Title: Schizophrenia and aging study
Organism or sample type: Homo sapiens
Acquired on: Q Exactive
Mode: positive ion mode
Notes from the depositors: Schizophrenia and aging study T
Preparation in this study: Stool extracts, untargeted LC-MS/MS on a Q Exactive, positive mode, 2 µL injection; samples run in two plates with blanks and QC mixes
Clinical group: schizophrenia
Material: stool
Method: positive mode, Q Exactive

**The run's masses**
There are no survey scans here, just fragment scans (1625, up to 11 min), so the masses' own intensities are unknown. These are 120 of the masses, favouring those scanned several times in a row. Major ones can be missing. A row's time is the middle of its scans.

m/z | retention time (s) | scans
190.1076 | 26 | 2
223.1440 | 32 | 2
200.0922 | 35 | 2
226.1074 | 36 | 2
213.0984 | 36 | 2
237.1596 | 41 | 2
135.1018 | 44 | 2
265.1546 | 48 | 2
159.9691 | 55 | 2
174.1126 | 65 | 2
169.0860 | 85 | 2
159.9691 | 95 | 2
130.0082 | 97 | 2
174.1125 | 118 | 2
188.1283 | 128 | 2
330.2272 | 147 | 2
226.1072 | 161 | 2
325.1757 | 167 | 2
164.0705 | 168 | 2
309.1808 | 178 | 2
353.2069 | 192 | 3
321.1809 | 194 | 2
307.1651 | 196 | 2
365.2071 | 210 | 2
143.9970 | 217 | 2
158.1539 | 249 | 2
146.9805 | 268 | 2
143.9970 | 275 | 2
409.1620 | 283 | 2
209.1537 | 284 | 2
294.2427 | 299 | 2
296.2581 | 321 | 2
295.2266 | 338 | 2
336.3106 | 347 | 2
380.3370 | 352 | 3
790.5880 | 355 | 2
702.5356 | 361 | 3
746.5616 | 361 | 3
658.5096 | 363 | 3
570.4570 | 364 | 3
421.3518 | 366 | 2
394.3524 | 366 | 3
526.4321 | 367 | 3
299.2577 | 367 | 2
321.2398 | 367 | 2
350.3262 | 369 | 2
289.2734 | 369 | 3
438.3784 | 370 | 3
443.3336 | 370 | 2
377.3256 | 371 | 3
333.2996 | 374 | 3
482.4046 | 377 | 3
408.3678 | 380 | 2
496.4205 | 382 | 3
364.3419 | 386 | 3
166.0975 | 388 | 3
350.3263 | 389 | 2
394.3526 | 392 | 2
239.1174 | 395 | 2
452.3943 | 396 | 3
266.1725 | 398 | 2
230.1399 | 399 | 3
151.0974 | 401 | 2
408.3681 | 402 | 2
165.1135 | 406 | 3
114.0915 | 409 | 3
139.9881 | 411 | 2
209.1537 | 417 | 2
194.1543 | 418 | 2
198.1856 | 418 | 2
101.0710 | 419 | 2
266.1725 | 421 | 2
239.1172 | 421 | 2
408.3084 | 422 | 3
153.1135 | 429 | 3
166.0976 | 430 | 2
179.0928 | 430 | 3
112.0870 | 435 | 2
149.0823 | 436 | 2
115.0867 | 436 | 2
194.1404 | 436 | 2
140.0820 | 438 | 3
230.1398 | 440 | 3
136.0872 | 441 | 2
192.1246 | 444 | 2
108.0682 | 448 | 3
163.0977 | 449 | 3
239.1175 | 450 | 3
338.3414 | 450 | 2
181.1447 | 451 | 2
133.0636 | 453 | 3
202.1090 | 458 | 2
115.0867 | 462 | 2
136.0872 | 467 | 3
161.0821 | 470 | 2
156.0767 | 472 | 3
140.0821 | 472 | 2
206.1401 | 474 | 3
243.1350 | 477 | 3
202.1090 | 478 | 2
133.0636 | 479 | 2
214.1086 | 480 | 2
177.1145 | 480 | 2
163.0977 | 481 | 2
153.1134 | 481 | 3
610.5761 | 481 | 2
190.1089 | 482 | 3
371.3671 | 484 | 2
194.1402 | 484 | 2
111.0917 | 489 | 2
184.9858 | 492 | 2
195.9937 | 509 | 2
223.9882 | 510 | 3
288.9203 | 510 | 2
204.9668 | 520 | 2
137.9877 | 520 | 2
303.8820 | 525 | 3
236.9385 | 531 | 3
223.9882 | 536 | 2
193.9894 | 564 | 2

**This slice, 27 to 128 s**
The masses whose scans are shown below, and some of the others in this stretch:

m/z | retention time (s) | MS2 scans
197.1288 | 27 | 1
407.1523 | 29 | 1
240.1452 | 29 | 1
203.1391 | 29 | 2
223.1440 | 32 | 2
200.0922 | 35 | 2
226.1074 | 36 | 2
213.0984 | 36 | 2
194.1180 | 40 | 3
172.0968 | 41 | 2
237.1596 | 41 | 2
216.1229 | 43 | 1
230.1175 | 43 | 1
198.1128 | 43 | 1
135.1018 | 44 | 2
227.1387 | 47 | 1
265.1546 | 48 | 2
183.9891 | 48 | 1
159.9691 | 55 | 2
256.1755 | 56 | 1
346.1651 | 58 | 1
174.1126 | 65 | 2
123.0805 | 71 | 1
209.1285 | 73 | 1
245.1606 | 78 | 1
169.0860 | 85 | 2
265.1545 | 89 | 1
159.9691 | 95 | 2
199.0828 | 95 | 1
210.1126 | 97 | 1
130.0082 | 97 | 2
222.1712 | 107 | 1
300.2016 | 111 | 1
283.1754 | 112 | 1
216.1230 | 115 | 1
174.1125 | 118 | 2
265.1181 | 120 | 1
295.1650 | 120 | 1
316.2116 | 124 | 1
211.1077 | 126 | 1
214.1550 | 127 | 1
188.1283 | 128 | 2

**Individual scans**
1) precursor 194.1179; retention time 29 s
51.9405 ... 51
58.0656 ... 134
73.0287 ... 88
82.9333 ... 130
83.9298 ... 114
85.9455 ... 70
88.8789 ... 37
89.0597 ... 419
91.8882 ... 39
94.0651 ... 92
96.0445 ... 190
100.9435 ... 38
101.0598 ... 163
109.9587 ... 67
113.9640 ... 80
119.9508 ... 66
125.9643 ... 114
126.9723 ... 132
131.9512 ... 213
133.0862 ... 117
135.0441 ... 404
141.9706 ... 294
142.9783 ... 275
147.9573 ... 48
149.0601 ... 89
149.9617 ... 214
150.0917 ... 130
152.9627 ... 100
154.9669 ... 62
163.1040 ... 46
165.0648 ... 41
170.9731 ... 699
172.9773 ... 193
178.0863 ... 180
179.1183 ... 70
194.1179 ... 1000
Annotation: Composition C11H16NO2+; not identified further. This scan alone may not settle the call.

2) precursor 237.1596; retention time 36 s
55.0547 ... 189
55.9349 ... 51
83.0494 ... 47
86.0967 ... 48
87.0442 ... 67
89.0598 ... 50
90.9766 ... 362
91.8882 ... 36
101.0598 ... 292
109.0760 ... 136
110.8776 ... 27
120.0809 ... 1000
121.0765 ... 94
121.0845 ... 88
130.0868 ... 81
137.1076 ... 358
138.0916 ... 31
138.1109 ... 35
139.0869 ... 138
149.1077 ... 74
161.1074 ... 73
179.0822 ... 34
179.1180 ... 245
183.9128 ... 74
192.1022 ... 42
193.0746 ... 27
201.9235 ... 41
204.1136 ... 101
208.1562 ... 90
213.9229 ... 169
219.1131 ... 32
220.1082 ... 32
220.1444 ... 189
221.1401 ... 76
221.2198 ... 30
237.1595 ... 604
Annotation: C13H21N2O2+; most likely C13H20N2O2 as [M+H]+. No structure assigned. Estimated probability 0.73.
Annotated peaks:
  55.0547 C4H7+
  83.0494 C5H7O+
  86.0967 C5H12N+
  87.0442 C4H7O2+
  101.0598 C5H9O2+
  109.0760 C6H9N2+
  120.0809 C8H10N+
  121.0765 C7H9N2+
  130.0868 C6H12NO2+
  137.1076 C8H13N2+
  139.0869 C7H11N2O+ (C6H10O lost)
  149.1077 C9H13N2+ (C4H8O2 lost)
  161.1074 C10H13N2+ (C3H8O2 lost)
  179.1180 C10H15N2O+ (C3H6O lost)
  192.1022 C11H14NO2+ (C2H7N lost)
  204.1136 C13H16O2+•
  237.1595 C13H21N2O2+ precursor

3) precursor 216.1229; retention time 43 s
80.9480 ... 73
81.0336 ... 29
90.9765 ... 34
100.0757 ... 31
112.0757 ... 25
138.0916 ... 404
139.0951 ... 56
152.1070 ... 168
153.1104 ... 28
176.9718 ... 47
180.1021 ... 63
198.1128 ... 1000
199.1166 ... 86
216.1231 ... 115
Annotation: C10H18NO4+; most likely C10H17NO4 as [M+H]+. No structure assigned. Estimated probability 0.89.
Annotated peaks:
  138.0916 C8H12NO+ (C2H6O3 lost)
  152.1070 C9H14NO+ (CH2O2 + H2O lost)
  180.1021 C10H14NO2+ (2 H2O lost)
  198.1128 C10H16NO3+ (H2O lost)
  216.1231 C10H18NO4+ precursor
Structure candidates for C10H17NO4 [M+H]+, most likely first:
  0.19 2-(cyclopentylamino)pentanedioic acid, O=C(O)CCC(NC1CCCC1)C(=O)O
  0.81 none of these

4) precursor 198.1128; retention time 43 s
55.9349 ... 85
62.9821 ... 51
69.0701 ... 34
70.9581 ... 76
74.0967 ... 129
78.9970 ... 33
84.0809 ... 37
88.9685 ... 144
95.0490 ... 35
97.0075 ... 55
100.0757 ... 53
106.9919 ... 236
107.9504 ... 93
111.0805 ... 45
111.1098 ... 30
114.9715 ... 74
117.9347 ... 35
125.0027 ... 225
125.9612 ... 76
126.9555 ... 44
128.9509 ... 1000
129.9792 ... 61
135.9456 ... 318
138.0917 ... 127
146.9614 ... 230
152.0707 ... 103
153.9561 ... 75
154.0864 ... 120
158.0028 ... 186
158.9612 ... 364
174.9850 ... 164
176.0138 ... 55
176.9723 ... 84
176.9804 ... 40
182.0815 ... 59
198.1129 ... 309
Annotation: Tentative composition C10H16NO3+. Some main peaks are unassigned, so the spectrum may be mixed.

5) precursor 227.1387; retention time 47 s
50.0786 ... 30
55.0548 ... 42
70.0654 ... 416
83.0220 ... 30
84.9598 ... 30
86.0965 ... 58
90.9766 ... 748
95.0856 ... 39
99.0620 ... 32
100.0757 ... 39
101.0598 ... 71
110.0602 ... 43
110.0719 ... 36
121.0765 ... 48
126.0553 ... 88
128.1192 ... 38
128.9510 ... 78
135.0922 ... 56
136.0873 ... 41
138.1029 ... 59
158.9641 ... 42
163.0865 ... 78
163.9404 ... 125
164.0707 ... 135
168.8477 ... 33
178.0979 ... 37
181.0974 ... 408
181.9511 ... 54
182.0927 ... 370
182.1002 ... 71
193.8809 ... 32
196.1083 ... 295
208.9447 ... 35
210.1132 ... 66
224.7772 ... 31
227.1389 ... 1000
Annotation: Composition C11H19N2O3+; not identified further. This scan alone may not settle the call.

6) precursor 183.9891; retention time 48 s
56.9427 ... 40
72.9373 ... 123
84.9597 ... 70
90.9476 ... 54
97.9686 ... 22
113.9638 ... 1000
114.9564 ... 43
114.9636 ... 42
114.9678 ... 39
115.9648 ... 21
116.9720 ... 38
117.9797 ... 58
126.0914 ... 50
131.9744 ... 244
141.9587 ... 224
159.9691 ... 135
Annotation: Likely inorganic or metal-containing ion. Estimated probability 0.80.

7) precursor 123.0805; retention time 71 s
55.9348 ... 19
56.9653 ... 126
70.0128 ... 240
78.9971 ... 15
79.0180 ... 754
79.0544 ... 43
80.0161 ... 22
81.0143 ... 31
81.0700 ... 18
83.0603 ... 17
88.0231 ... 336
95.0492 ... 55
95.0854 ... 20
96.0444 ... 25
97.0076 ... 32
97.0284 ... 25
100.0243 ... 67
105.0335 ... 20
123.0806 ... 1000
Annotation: C8H11O+; most likely C8H10O as [M+H]+. No structure assigned. Estimated probability 0.97.
Annotated peaks:
  79.0180 C5H3O+ (C3H8 lost)
  79.0544 C6H7+ (C2H4O lost)
  95.0492 C6H7O+ (C2H4 lost)
  123.0806 C8H11O+ precursor

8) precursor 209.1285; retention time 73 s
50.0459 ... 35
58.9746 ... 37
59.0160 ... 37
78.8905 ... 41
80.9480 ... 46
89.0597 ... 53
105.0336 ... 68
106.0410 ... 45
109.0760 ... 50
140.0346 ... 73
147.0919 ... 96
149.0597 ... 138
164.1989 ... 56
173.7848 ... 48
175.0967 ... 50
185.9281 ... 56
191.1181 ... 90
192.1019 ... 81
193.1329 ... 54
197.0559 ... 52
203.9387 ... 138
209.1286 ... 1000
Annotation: Tentative composition C11H17N2O2+.

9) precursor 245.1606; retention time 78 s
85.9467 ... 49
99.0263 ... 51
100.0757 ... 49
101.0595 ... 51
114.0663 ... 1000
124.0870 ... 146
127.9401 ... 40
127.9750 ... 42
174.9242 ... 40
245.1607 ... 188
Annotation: Ranked ion formulas (unconfirmed): C10H21N4O3+ 0.55. If right, neutral C10H20N4O3, [M+H]+. If C10H21N4O3+: peaks explained: 124.0870 C6H10N3+, 114.0663 C4H8N3O+, 101.0595 C5H9O2+, 100.0757 C5H10NO+. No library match.

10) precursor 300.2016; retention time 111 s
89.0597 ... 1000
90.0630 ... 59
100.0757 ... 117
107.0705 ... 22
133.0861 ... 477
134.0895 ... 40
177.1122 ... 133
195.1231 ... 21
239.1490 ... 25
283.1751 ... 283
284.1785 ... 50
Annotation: Hexaethylene glycol, OCCOCCOCCOCCOCCOCCO; C12H26O7, [M+NH4]+. No standard was run. Estimated probability 0.93.
Annotated peaks:
  89.0597 C4H9O2+
  133.0861 C6H13O3+
  283.1751 C12H27O7+ (NH3 lost)
Structure candidates for C12H26O7 [M+NH4]+, most likely first:
  0.93 Hexaethylene glycol, OCCOCCOCCOCCOCCOCCO
  0.07 none of these

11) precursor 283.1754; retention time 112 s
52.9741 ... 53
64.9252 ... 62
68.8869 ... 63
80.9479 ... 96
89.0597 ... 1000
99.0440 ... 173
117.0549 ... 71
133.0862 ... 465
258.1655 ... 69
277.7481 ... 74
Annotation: Comes out with scan 10, and together they fit one molecule, C12H26O7, as [M+NH4]+ there and [M+H]+ here. Hexaethylene glycol, OCCOCCOCCOCCOCCOCCO; C12H26O7, [M+H]+. No standard was run. Estimated probability 0.93. Class: Organooxygen compounds.
Annotated peaks:
  89.0597 C4H9O2+
  99.0440 C5H7O2+
  117.0549 C5H9O3+
  133.0862 C6H13O3+
Structure candidates for C12H26O7 [M+H]+, most likely first:
  0.93 Hexaethylene glycol, OCCOCCOCCOCCOCCOCCO
  0.07 none of these

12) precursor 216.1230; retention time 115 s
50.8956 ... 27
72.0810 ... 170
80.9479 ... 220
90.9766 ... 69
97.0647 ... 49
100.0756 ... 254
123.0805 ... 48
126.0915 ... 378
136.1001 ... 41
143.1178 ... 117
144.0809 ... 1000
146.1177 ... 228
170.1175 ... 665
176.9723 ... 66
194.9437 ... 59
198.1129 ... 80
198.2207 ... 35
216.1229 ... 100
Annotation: C10H18NO4+; most likely C10H17NO4 as [M+H]+. No structure assigned. Estimated probability 0.84.
Annotated peaks:
  72.0810 C4H10N+
  97.0647 C6H9O+
  100.0756 C5H10NO+
  123.0805 C8H11O+ (C2H7NO3 lost)
  126.0915 C7H12NO+ (C3H6O3 lost)
  144.0809 C10H10N+
  146.1177 C7H16NO2+ (C3H2O2 lost)
  170.1175 C9H16NO2+ (CH2O2 lost)
  198.1129 C10H16NO3+ (H2O lost)
  216.1229 C10H18NO4+ precursor

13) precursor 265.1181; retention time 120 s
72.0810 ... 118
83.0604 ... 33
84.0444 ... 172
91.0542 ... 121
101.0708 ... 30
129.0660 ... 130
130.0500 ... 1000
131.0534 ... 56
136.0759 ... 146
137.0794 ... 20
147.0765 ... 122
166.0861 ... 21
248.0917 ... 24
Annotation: Putatively Phenylacetylglutamine (C13H16N2O4, [M+H]+): NC(=O)CCC(NC(=O)Cc1ccccc1)C(=O)O.
Annotated peaks:
  83.0604 C4H7N2+
  84.0444 C4H6NO+
  91.0542 C7H7+ benzyl/tropylium
  101.0708 C4H9N2O+
  129.0660 C5H9N2O2+
  130.0500 C5H8NO3+
  136.0759 C8H10NO+
  147.0765 C5H11N2O3+
  248.0917 C13H14NO4+ (NH3 lost)

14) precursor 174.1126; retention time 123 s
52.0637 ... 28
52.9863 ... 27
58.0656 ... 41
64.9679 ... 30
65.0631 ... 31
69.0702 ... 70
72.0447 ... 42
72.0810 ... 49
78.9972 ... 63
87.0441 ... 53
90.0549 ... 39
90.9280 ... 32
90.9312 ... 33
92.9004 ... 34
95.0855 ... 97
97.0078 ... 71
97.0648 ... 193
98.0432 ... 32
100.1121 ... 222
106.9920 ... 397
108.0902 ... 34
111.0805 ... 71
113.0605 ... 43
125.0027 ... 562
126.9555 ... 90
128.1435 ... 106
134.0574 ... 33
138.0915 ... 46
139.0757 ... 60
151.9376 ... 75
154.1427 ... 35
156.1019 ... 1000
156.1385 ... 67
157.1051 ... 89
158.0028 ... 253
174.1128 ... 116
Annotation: Composition C8H16NO3+; not identified further. Estimated probability 0.95.
Annotated peaks:
  58.0656 C3H8N+
  69.0702 C5H9+
  72.0447 C3H6NO+
  72.0810 C4H10N+
  87.0441 C4H7O2+ (C4H9NO lost)
  95.0855 C7H11+ (CH5NO3 lost)
  97.0648 C6H9O+ (C2H7NO2 lost)
  100.1121 C6H14N+ (C2H2O3 lost)
  111.0805 C7H11O+ (CH5NO2 lost)
  113.0605 C6H9O2+ (C2H7NO lost)
  138.0915 C8H12NO+ (2 H2O lost)
  139.0757 C8H11O2+ (H2O + NH3 lost)
  156.1019 C8H14NO2+ (H2O lost)
  174.1128 C8H16NO3+ precursor

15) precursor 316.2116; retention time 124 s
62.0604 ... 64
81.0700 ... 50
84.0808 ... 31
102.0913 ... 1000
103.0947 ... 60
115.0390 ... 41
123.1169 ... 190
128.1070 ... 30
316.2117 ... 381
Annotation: C16H30NO5+; most likely C16H29NO5 as [M+H]+. No structure assigned. Estimated probability 0.92.
Annotated peaks:
  62.0604 C2H8NO+
  81.0700 C6H9+
  102.0913 C5H12NO+
  115.0390 C5H7O3+
  123.1169 C9H15+
  316.2117 C16H30NO5+ precursor
Structure candidates for C16H29NO5 [M+H]+, most likely first:
  0.11 COC(=O)CCC(=O)OCCN1C(C)(C)CC(O)CC1(C)C
  0.03 CC1(C)CC(OC(=O)CCCC(=O)O)CC(C)(C)N1CCO (in silico)
  0.03 COC(=O)CCC(=O)OC1CC(C)(C)N(CCO)C(C)(C)C1 (in silico)
  0.83 none of these

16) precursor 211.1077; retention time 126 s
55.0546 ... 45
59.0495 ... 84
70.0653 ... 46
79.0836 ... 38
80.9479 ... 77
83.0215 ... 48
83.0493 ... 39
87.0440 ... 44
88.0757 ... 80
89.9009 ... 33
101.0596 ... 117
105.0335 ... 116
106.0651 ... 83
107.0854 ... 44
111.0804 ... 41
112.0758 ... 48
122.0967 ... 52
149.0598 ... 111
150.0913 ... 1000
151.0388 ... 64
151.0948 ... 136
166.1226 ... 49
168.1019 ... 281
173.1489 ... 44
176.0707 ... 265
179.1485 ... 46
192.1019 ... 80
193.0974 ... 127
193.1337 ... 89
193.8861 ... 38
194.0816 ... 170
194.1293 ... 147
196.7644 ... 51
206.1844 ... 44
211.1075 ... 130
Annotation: C10H15N2O3+; most likely C10H14N2O3 as [M+H]+. No structure assigned. Estimated probability 0.95.
Annotated peaks:
  55.0546 C4H7+
  59.0495 C3H7O+
  70.0653 C4H8N+
  87.0440 C4H7O2+
  88.0757 C4H10NO+
  101.0596 C5H9O2+
  105.0335 C7H5O+
  106.0651 C7H8N+
  107.0854 C8H11+
  111.0804 C7H11O+
  112.0758 C6H10NO+ (C4H5NO2 lost)
  122.0967 C8H12N+ (C2H3NO3 lost)
  149.0598 C9H9O2+ (CH6N2O lost)
  150.0913 C9H12NO+ (CH3NO2 lost)
  151.0388 C8H7O3+ (C2H8N2 lost)
  168.1019 C9H14NO2+ (HNCO lost)
  176.0707 C10H10NO2+ (H2O + NH3 lost)
  193.0974 C10H13N2O2+ (H2O lost)
  194.0816 C10H12NO3+ (NH3 lost)
  211.1075 C10H15N2O3+ precursor
Structure candidates for C10H14N2O3 [M+H]+, most likely first:
  0.10 NC(=O)c1ccn(CCCCC(=O)O)c1 (in silico)
  0.90 none of these

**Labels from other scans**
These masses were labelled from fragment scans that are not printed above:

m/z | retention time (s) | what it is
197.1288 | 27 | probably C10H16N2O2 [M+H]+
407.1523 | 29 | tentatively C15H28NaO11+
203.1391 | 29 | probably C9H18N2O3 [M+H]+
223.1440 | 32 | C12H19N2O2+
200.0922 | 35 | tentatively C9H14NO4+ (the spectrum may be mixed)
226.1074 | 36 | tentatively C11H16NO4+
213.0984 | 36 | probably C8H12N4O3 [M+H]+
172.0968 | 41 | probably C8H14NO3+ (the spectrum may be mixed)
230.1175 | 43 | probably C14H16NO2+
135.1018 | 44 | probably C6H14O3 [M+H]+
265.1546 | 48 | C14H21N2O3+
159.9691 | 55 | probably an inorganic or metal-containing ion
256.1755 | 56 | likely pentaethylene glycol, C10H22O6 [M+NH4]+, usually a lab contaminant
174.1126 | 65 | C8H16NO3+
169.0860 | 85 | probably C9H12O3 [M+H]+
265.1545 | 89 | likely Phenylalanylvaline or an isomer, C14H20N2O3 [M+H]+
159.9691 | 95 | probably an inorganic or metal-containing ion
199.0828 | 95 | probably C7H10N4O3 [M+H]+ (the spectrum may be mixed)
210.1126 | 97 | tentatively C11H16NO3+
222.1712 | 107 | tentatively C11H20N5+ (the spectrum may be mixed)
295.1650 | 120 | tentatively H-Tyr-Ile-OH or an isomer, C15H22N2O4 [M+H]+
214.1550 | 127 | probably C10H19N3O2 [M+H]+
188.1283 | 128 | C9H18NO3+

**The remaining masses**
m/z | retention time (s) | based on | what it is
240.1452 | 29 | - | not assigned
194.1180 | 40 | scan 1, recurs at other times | probably C11H16NO2+ (perhaps background, or a peak's tail)
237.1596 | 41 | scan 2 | probably C13H20N2O2 [M+H]+
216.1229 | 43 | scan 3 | probably C10H17NO4 [M+H]+
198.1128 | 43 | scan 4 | tentatively C10H16NO3+ (the spectrum may be mixed)
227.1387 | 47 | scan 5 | probably C11H19N2O3+
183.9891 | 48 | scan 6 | probably an inorganic or metal-containing ion
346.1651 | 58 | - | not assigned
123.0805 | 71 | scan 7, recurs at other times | probably C8H10O [M+H]+ (perhaps background, or a peak's tail)
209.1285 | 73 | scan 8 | tentatively C11H17N2O2+
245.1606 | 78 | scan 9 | not assigned
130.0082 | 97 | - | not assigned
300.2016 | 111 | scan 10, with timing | probably [M+NH4]+ of the molecule that gives 283.1754 (Hexaethylene glycol), usually a lab contaminant
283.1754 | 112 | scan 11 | Hexaethylene glycol, C12H26O7 [M+H]+, usually a lab contaminant
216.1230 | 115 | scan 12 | probably C10H17NO4 [M+H]+
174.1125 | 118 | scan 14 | C8H16NO3+
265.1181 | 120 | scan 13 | putatively Phenylacetylglutamine, C13H16N2O4 [M+H]+
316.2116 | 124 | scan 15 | probably C16H29NO5 [M+H]+
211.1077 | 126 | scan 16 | probably C10H14N2O3 [M+H]+

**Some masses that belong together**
- At 112 s, 2 masses probably come from one molecule, Hexaethylene glycol (C12H26O7), usually a lab contaminant: 283.1754 [M+H]+ and 300.2016 [M+NH4]+.